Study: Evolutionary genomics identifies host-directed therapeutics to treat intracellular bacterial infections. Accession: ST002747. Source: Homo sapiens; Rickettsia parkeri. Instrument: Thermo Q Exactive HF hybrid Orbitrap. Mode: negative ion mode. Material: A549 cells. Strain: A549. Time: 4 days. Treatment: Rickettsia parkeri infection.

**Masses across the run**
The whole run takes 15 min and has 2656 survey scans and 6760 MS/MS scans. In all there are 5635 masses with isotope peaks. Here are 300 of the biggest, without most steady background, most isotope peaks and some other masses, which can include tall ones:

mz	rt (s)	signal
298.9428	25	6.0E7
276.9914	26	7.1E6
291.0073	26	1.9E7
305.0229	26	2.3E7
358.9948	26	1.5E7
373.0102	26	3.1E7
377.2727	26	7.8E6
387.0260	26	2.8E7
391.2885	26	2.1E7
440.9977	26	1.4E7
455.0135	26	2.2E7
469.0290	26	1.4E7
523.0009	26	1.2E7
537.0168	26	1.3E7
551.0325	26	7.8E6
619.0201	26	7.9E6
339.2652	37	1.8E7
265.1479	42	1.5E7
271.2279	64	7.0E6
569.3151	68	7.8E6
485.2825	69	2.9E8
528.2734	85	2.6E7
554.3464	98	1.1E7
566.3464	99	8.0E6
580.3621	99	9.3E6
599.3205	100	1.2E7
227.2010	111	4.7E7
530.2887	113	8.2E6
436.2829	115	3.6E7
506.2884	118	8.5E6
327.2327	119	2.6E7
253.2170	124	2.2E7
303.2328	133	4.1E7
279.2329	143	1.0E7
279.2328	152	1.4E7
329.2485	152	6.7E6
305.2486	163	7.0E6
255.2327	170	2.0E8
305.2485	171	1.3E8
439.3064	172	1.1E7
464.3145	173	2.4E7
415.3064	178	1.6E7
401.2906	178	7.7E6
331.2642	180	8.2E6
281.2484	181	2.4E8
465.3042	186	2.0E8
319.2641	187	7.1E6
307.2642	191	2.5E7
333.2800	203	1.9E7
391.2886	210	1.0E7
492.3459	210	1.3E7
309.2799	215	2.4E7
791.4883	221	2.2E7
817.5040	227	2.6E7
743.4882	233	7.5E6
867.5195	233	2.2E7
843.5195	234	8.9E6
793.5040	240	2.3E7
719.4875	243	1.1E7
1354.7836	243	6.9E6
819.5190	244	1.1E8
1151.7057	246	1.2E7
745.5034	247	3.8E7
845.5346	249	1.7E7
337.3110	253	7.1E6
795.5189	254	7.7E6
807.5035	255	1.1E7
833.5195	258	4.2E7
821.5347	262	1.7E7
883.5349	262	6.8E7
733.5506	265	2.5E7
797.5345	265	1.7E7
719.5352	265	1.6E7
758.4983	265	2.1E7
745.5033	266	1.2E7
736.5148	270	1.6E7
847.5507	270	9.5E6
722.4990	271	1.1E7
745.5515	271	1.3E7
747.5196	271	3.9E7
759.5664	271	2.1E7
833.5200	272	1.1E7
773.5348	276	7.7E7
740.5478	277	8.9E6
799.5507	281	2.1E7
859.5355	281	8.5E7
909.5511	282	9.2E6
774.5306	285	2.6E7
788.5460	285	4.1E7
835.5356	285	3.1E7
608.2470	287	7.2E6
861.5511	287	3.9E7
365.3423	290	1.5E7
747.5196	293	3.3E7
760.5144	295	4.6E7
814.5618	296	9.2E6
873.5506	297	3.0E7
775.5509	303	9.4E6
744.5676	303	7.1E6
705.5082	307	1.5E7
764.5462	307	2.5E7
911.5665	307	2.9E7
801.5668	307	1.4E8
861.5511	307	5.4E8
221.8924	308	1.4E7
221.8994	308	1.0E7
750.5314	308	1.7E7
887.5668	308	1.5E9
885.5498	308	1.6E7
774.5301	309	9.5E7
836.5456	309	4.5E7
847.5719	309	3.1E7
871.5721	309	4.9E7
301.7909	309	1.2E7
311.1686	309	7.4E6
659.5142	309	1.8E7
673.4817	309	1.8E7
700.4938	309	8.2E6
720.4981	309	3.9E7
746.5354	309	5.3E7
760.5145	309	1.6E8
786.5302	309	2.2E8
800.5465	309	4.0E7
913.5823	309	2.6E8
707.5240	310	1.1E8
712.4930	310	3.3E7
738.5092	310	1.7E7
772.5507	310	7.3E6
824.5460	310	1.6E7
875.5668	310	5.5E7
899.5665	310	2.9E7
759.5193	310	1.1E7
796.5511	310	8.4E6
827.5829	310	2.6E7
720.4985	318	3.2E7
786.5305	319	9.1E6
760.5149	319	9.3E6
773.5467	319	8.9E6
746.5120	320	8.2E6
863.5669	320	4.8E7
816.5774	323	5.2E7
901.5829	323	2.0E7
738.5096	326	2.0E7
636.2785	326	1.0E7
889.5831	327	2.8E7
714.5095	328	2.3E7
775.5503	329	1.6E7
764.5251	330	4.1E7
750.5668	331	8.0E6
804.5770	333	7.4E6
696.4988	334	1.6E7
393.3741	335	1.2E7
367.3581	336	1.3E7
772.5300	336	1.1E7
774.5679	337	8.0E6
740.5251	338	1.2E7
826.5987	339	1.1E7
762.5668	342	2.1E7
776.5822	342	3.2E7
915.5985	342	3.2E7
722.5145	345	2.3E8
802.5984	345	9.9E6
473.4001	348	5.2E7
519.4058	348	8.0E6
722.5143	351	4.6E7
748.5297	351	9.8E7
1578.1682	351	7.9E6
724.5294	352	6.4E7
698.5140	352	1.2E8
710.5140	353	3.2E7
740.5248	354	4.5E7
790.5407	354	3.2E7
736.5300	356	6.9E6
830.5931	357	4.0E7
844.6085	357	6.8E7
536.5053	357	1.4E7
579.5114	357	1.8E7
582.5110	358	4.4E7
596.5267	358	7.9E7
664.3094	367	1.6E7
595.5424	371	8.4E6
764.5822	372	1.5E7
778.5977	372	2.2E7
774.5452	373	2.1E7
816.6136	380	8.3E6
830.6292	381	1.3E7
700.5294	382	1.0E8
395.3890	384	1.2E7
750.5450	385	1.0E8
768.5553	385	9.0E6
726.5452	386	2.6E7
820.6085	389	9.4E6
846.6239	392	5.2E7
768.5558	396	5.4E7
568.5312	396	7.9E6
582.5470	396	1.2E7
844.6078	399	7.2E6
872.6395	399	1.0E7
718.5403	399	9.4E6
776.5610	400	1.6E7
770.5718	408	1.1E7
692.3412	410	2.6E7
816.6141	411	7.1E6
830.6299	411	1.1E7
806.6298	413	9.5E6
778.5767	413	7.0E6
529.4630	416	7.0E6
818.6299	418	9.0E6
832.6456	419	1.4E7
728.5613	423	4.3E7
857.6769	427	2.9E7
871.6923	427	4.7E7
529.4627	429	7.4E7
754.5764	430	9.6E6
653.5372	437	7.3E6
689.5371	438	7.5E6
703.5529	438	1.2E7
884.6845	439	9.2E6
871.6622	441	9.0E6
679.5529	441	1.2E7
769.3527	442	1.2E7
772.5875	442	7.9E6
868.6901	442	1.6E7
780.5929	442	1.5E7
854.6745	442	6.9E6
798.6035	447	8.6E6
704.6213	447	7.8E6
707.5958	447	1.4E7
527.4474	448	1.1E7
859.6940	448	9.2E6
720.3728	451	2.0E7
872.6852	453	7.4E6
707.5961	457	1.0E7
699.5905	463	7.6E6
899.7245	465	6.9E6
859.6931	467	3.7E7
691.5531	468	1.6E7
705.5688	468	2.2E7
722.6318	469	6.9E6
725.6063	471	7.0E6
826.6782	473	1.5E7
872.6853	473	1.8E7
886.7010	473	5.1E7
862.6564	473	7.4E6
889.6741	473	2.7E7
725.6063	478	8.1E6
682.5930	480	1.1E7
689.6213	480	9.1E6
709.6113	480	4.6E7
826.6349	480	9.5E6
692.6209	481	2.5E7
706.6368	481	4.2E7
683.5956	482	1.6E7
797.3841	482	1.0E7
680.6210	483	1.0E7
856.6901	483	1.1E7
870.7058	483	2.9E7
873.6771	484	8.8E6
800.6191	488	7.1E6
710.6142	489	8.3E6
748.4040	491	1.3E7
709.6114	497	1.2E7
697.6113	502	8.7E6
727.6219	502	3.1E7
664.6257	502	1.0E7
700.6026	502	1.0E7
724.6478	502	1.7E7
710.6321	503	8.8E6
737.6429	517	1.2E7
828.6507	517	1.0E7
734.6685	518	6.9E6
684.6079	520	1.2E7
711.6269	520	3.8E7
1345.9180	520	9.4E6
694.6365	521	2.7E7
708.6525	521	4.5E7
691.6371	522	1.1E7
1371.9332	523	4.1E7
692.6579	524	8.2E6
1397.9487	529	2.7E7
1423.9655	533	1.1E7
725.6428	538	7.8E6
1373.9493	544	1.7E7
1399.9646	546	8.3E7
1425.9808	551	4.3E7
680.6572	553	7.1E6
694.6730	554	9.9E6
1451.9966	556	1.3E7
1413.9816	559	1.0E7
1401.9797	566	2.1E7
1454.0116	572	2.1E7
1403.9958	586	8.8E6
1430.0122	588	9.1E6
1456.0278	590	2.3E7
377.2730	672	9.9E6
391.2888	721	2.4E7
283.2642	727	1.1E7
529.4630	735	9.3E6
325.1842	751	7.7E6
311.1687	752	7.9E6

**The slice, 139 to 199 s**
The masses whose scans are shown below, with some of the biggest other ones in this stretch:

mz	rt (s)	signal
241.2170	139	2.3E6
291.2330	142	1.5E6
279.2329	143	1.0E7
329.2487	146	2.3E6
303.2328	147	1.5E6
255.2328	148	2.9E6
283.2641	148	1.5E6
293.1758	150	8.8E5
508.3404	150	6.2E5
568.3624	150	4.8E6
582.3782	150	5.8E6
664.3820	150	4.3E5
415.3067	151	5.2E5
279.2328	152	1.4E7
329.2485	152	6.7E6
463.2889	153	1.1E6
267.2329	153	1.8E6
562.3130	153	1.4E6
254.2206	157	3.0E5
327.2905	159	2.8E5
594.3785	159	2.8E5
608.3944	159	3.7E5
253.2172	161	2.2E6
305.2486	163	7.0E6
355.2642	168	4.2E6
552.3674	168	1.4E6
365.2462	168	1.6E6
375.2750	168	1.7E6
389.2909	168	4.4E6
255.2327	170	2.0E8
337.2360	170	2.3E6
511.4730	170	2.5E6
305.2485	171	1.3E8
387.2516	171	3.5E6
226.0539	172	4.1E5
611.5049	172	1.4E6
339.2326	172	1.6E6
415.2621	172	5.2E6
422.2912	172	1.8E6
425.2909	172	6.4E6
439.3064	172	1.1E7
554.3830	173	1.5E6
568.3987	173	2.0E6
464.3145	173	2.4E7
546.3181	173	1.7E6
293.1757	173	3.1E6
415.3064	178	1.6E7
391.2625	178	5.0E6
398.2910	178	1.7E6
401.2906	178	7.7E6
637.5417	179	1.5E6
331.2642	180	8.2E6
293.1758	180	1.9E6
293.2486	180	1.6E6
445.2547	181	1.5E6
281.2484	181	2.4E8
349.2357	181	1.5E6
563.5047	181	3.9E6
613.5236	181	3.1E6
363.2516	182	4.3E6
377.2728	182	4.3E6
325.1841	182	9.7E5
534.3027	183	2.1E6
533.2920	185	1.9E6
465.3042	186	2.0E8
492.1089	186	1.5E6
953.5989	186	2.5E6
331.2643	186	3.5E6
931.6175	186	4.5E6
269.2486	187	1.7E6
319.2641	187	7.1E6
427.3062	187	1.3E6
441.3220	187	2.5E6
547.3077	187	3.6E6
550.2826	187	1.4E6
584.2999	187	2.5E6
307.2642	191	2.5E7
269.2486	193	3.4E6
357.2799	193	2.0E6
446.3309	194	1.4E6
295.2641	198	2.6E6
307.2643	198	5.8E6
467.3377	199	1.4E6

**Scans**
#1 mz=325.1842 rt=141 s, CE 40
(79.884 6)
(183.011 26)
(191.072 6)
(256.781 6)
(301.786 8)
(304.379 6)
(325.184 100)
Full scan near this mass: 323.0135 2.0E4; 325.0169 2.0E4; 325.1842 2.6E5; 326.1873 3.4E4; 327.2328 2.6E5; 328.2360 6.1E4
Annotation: Ion formula C18H29O3S-; adduct and structure open. A better scan would help confirm this.

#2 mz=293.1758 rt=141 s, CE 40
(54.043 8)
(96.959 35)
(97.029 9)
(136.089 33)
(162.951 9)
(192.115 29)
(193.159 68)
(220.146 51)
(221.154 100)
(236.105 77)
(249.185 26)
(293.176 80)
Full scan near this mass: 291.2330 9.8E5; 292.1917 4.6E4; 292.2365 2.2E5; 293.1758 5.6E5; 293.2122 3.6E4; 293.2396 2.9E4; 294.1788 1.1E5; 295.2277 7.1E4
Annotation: Precursor loses CO2 to 249.185.

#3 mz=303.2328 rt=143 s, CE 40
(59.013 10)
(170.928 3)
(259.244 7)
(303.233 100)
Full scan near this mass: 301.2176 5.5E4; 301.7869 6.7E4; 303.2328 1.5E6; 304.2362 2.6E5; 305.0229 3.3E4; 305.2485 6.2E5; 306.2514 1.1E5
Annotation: Ion formula C20H31O2-; adduct and structure open. A better scan would help confirm this.

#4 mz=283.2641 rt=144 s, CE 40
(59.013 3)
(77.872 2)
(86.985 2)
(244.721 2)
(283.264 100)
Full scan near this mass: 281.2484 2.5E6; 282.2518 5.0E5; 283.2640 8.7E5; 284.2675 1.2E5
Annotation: Ion formula probably C18H35O2-.

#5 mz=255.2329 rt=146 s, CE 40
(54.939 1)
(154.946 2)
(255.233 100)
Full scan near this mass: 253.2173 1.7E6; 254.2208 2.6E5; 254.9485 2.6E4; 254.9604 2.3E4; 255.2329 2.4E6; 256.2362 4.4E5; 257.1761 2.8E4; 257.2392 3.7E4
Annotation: Ion formula probably C16H31O2-. A better scan would help confirm this.

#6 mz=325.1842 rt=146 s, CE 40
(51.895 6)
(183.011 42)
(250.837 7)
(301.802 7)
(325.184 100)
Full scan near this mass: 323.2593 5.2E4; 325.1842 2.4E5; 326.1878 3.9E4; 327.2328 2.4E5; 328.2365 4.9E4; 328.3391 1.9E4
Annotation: Ion formula probably C18H29O3S-.
Annotated peaks: 183.011: C8H7O3S- | 325.184: C18H29O3S- precursor

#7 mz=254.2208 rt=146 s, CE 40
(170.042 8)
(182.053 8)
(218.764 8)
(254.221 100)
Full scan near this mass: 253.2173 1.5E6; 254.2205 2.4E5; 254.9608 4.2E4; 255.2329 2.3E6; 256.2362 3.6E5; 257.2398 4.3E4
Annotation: Ion formula probably C16H29O2-. The selected precursor is its M+1 isotope peak.

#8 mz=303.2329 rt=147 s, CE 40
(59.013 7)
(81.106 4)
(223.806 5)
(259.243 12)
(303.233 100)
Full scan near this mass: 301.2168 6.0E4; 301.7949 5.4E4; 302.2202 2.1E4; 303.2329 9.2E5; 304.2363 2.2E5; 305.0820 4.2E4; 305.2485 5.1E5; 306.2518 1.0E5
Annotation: C20H31O2-; most likely C20H32O2 as [M-H]-. No structure assigned.

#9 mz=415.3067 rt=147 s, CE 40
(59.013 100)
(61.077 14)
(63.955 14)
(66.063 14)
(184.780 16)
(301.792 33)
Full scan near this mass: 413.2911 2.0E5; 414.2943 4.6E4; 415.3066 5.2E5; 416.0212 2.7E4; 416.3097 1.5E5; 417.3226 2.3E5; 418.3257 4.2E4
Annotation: Ion formula probably C23H43O6-. A better scan would help confirm this.

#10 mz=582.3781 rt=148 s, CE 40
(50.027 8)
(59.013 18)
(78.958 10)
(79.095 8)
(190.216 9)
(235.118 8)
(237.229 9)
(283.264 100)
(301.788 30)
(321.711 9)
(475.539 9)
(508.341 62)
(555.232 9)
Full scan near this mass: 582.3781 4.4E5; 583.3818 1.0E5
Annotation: Probably LPC 18:0, C26H54NO7P, as [M+CH3COO]-. A better scan would help confirm this.
Annotated peaks: 78.958: O3P- | 235.118: C10H19O6- | 283.264: C18H35O2- | 508.341: C25H51NO7P- (C3H6O2 lost)

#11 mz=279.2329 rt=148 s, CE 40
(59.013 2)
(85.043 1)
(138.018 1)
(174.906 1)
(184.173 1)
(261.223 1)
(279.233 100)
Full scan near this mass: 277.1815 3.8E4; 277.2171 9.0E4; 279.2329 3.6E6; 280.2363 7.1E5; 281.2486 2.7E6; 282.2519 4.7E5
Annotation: Ion formula probably C18H31O2-.

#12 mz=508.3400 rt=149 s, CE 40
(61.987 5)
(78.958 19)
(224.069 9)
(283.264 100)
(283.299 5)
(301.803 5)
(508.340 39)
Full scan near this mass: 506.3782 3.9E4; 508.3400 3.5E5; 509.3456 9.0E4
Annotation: Appears at about the same time as scan 10, whose fragments include this mass, so it may be a piece broken off in the ion source. From this scan alone: C25H51NO7P-; most likely C25H52NO7P as [M-H]-. No structure assigned. Likely class: Glycerophospholipids.
Candidates for C25H52NO7P [M-H]-, with the chance of each: CCCCCCCCCCCCCCCCCC(=O)OCC(O)COP(=O)(O)OCCN(C)C 47% | none of these 53%
Annotated peaks: 224.069: C7H15NO5P- | 283.264: C18H35O2- | 283.299: C19H39O- | 508.340: C25H51NO7P- precursor

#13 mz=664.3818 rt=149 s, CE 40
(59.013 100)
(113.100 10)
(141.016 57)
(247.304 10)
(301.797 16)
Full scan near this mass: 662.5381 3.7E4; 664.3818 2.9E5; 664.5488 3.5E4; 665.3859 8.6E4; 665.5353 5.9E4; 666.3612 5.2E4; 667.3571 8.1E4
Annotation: Ranked ion formulas (unconfirmed): C34H54N3O10-, score 0.23.

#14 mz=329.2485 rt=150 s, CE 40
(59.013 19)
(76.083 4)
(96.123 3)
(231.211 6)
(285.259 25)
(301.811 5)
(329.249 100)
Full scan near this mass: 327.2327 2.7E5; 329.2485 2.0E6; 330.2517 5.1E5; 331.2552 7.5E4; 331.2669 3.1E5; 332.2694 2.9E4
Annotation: Tentatively the lipid FA 22:5 (C22H34O2, [M-H]-). A better scan would help confirm this.
Annotated peaks: 231.211: C17H27- (C5H6O2 lost) | 285.259: C21H33- (CO2 lost) | 329.249: C22H33O2- precursor

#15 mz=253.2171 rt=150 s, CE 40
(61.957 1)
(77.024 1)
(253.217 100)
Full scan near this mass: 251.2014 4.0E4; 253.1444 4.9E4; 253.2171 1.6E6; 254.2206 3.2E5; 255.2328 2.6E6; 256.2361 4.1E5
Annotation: Ion formula probably C16H29O2-. A better scan would help confirm this.

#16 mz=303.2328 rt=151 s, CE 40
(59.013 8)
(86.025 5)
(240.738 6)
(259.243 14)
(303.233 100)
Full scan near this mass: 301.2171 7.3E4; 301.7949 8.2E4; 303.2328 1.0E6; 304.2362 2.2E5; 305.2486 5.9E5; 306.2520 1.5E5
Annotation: C20H31O2-; most likely C20H32O2 as [M-H]-. No structure assigned.

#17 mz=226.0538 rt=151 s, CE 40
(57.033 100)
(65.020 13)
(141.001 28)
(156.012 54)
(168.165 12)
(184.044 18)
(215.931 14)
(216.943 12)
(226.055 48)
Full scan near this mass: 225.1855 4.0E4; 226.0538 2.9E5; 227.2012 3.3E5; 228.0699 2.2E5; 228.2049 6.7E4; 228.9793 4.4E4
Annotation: Ion formula probably C10H12NO3S-. A better scan would help confirm this.

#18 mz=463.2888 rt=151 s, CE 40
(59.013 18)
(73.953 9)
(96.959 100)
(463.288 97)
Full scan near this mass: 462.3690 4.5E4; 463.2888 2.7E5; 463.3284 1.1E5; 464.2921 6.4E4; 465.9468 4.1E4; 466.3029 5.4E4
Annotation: Ion formula probably C27H43O4S-.
Annotated peaks: 59.013: C2H3O2- | 96.959: HO4S- | 463.288: C27H43O4S- precursor

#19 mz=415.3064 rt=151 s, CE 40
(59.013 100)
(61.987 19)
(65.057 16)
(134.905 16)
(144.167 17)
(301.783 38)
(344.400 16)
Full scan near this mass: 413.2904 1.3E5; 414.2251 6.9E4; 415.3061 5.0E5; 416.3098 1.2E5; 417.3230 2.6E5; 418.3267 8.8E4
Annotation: Ion formula probably C23H43O6-. A better scan would help confirm this. Much of the strong signal is not assigned to this ion.

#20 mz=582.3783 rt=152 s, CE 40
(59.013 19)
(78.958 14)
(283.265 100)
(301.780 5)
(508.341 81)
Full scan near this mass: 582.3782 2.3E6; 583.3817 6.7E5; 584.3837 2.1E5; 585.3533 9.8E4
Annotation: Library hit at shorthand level: LPC 18:0 | C26H54NO7P | [M+CH3COO]-.
Annotated peaks: 283.265: C18H35O2- | 508.341: C25H51NO7P- (C3H6O2 lost)

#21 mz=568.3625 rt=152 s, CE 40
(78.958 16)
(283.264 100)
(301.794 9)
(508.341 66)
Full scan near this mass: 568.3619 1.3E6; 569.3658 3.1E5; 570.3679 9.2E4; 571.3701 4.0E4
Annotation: Comes out with scan 10, and the two masses fit one molecule, C26H54NO7P, as [M+CH3COO]- there and [M+HCOO]- here. [M+HCOO]- of LPC 18:0, C26H54NO7P.
Annotated peaks: 78.958: O3P- | 283.264: C18H35O2- | 508.341: C25H51NO7P- (C2H4O2 lost)

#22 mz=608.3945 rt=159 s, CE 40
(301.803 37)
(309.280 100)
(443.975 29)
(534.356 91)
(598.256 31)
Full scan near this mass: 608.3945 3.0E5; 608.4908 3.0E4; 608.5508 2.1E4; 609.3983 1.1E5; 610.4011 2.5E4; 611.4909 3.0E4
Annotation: [M+CH3COO]- of LPC 20:1, C28H56NO7P.
Annotated peaks: 309.280: C20H37O2- | 534.356: C27H53NO7P- (C3H6O2 lost)

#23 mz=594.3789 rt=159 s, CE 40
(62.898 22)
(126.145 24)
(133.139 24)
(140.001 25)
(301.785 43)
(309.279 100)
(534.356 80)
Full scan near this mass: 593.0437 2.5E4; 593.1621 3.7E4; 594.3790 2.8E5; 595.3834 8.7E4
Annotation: Comes out with scan 22, and together they fit one molecule, C28H56NO7P, as [M+CH3COO]- there and [M+HCOO]- here. Fragments are those of a lysophosphatidylcholine. Mass fits LPC 20:1, C28H56NO7P, as [M+HCOO]-.
Annotated peaks: 309.279: C20H37O2- | 534.356: C27H53NO7P- (C2H4O2 lost)

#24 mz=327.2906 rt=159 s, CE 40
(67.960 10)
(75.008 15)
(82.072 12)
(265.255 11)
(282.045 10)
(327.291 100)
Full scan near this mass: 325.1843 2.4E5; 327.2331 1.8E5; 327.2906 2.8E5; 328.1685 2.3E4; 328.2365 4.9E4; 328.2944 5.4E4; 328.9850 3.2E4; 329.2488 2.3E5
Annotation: Ion formula probably C20H39O3-.

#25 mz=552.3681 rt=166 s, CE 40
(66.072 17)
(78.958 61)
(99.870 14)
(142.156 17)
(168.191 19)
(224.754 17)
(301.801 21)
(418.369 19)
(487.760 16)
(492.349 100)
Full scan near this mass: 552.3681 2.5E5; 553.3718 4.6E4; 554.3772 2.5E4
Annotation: Ion formula C27H55NO8P-; adduct and structure open. A better scan would help confirm this.

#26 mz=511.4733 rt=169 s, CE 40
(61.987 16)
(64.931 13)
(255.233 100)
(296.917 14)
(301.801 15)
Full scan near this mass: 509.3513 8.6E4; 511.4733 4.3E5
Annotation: Ion formula C32H63O4-; adduct and structure open.
Annotated peaks: 255.233: C16H31O2-

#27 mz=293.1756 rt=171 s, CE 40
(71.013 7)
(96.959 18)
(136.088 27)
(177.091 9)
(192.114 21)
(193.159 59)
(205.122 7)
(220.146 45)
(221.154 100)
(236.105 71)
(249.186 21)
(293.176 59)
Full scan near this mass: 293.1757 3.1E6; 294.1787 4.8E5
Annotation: The ion is best explained as C17H25O4-.
Annotated peaks: 136.088: C9H12O-• | 177.091: C11H13O2- | 192.114: C12H16O2-• | 193.159: C13H21O- | 205.122: C13H17O2- (C4H8O2 lost) | 220.146: C14H20O2-• | 221.154: C14H21O2- (C3H4O2 lost) | 236.105: C13H16O4-• | 249.186: C16H25O2- (CO2 lost) | 293.176: C17H25O4- precursor

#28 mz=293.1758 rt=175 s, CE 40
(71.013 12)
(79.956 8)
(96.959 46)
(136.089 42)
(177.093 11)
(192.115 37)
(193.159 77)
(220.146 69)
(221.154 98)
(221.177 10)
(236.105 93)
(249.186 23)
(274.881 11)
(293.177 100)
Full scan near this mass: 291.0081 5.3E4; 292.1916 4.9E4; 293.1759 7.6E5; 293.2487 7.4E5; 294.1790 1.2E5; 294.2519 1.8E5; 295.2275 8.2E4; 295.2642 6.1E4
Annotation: The ion is best explained as C17H25O4-.
Annotated peaks: 71.013: C3H3O2- | 136.089: C9H12O-• | 177.093: C11H13O2- | 192.115: C12H16O2-• | 193.159: C13H21O- | 220.146: C14H20O2-• | 221.154: C14H21O2- (C3H4O2 lost) | 236.105: C13H16O4-• | 249.186: C16H25O2- (CO2 lost) | 293.177: C17H25O4- precursor

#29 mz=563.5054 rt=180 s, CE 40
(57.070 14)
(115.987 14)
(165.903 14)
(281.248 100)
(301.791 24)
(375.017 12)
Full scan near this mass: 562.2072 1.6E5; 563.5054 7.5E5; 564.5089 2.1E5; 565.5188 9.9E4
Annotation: Ion formula C36H67O4-; adduct and structure open.
Annotated peaks: 281.248: C18H33O2-

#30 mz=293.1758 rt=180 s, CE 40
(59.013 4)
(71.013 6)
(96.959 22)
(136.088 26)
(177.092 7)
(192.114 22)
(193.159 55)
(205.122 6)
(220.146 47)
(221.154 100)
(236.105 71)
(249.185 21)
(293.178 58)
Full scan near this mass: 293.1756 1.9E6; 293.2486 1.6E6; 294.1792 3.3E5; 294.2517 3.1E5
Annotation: Level 4: C17H25O4-.
Annotated peaks: 136.088: C9H12O-• | 177.092: C11H13O2- | 192.114: C12H16O2-• | 193.159: C13H21O- | 205.122: C13H17O2- (C4H8O2 lost) | 220.146: C14H20O2-• | 221.154: C14H21O2- (C3H4O2 lost) | 236.105: C13H16O4-• | 249.185: C16H25O2- (CO2 lost) | 293.178: C17H25O4- precursor

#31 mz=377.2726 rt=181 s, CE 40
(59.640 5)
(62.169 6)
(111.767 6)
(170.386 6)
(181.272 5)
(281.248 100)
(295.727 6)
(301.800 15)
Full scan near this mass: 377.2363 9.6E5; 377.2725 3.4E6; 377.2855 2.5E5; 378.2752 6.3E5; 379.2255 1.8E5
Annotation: Ion formula probably C20H41O4S-. Another ion of the same compound would help confirm this.
Annotated peaks: 281.248: C18H33O2-

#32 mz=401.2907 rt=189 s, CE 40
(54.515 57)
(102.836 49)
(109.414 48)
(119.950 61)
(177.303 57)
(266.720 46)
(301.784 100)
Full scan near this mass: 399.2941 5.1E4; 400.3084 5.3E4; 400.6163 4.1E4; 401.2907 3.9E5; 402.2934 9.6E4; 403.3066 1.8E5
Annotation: Ion formula probably C22H41O6-. Much of the strong signal is not assigned to this ion.

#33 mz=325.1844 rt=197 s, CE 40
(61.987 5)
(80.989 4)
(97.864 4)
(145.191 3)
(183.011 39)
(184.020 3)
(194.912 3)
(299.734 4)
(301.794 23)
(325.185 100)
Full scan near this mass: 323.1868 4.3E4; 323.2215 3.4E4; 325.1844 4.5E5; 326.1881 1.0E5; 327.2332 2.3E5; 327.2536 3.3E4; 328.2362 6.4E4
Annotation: Ion formula C18H29O3S-; adduct and structure open. Likely class: Benzene and substituted derivatives.
Annotated peaks: 183.011: C8H7O3S- | 325.185: C18H29O3S- precursor

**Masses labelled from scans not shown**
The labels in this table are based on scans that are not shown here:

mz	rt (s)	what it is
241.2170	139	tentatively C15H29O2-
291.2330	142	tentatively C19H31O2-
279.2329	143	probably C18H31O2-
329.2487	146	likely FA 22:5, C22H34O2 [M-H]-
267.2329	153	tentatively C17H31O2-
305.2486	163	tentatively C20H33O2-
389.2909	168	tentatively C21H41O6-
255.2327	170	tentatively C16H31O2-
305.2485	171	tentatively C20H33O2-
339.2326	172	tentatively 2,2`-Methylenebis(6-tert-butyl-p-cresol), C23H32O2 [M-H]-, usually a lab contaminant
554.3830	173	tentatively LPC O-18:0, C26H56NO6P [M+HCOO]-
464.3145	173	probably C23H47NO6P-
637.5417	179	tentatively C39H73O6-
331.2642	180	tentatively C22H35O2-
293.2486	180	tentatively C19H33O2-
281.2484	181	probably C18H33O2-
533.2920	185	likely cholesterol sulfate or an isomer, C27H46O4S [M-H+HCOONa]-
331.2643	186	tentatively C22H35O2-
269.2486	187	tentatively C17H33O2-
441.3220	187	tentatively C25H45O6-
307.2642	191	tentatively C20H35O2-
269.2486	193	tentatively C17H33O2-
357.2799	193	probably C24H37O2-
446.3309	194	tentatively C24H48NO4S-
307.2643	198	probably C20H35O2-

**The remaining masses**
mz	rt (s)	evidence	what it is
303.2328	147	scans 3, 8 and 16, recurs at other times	probably C20H32O2 [M-H]- (perhaps background, or a peak's tail)
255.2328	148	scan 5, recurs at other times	tentatively C16H31O2- (perhaps background, or a peak's tail)
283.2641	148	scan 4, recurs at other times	tentatively C18H35O2- (perhaps background, or a peak's tail)
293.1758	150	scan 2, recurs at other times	not assigned (perhaps background, or a peak's tail)
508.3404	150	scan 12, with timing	C25H51NO7P-, probably an in-source fragment of the molecule that gives 582.3782 (likely LPC 18:0)
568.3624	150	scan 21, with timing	probably [M+HCOO]- of the molecule that gives 582.3782 (likely LPC 18:0)
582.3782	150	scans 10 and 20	likely LPC 18:0, C26H54NO7P [M+CH3COO]-
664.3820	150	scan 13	not assigned
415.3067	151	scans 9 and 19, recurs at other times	tentatively C23H43O6- (perhaps background, or a peak's tail)
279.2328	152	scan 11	tentatively C18H31O2-
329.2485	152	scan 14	tentatively FA 22:5, C22H34O2 [M-H]-
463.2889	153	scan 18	tentatively C27H43O4S-
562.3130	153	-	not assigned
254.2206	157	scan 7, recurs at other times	perhaps an isotope peak of C16H29O2- (perhaps background, or a peak's tail)
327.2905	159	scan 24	tentatively C20H39O3-
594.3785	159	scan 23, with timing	probably [M+HCOO]- of the molecule that gives 608.3944 (LPC 20:1)
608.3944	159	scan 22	LPC 20:1, C28H56NO7P [M+CH3COO]-
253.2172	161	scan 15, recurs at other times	tentatively C16H29O2- (perhaps background, or a peak's tail)
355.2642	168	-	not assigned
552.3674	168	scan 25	probably C27H55NO8P-
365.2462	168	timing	probably [M+Cl]- of the molecule that gives 389.2909 (tentatively C19H38O4)
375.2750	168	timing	probably [M+HCOO]- of the molecule that gives 389.2909 (tentatively C19H38O4)
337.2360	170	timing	probably [M-H+CH3COONa]- of the molecule that gives 255.2327 (tentatively C16H32O2)
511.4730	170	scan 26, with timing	probably [2M-H]- of the molecule that gives 255.2327 (tentatively C16H32O2)
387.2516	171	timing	probably [M-H+CH3COONa]- of the molecule that gives 305.2485 (tentatively C20H34O2)
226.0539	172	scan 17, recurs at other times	tentatively C10H12NO3S- (perhaps background, or a peak's tail)
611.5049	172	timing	probably [2M-H]- of the molecule that gives 305.2485 (tentatively C20H34O2)
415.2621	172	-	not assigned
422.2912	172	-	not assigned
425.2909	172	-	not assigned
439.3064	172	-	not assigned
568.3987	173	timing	probably [M+CH3COO]- of the molecule that gives 554.3830 (tentatively LPC O-18:0)
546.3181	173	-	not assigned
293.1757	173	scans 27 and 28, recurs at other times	C17H25O4- (perhaps background, or a peak's tail)
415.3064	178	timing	probably [M+CH3COO]- of the molecule that gives 401.2906 (tentatively C21H40O4)
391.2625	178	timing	probably [M+Cl]- of the molecule that gives 401.2906 (tentatively C21H40O4)
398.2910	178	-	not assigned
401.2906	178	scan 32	tentatively C22H41O6- (the spectrum may be mixed), which with 415.3064 and 391.2625 fits [M+HCOO]- of C21H40O4
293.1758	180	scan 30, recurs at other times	C17H25O4- (perhaps background, or a peak's tail)
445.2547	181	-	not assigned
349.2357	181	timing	probably [M-H+HCOONa]- of the molecule that gives 281.2484 (C18H34O2)
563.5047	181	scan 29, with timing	probably [2M-H]- of the molecule that gives 281.2484 (C18H34O2)
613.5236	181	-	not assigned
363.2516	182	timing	probably [M-H+CH3COONa]- of the molecule that gives 281.2484 (C18H34O2)
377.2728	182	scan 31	tentatively C20H41O4S-
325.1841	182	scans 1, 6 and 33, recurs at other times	probably C18H29O3S- (perhaps background, or a peak's tail)
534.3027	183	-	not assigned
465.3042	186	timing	probably [M-H]- of the molecule that gives 533.2920 (likely cholesterol sulfate or an isomer)
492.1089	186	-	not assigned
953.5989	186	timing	probably [2M+Na-2H]- of the molecule that gives 533.2920 (likely cholesterol sulfate or an isomer)
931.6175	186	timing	probably [2M-H]- of the molecule that gives 533.2920 (likely cholesterol sulfate or an isomer)
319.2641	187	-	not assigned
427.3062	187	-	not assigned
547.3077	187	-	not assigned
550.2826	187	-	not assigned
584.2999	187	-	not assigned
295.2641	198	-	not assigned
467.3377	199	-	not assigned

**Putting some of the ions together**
- At 150 s, 3 masses probably come from one molecule, likely LPC 18:0 (C26H54NO7P): 582.3782 [M+CH3COO]-, 568.3624 [M+HCOO]- and 508.3404 fragment.
- At 159 s, 2 masses probably come from one molecule, LPC 20:1 (C28H56NO7P): 608.3944 [M+CH3COO]- and 594.3785 [M+HCOO]-.
- At 168 s, 3 masses probably come from one molecule, C19H38O4: 389.2909 [M+CH3COO]-, 375.2750 [M+HCOO]- and 365.2462 [M+Cl]-.
- At 170 s, 3 masses probably come from one molecule, C16H32O2: 255.2327 [M-H]-, 337.2360 [M-H+CH3COONa]- and 511.4730 [2M-H]-.
- At 171 s, 3 masses probably come from one molecule, C20H34O2: 305.2485 [M-H]-, 387.2516 [M-H+CH3COONa]- and 611.5049 [2M-H]-.
- At 173 s, 2 masses probably come from one molecule, tentatively LPC O-18:0 (C26H56NO6P): 554.3830 [M+HCOO]- and 568.3987 [M+CH3COO]-.
- At 178 s, 3 masses probably come from one molecule, C21H40O4: 401.2906 [M+HCOO]-, 415.3064 [M+CH3COO]- and 391.2625 [M+Cl]-.
- At 181 s, 4 masses probably come from one molecule, C18H34O2: 281.2484 [M-H]-, 349.2357 [M-H+HCOONa]-, 363.2516 [M-H+CH3COONa]- and 563.5047 [2M-H]-.
- At 185 s, 4 masses probably come from one molecule, likely cholesterol sulfate or an isomer (C27H46O4S): 533.2920 [M-H+HCOONa]-, 465.3042 [M-H]-, 931.6175 [2M-H]- and 953.5989 [2M+Na-2H]-.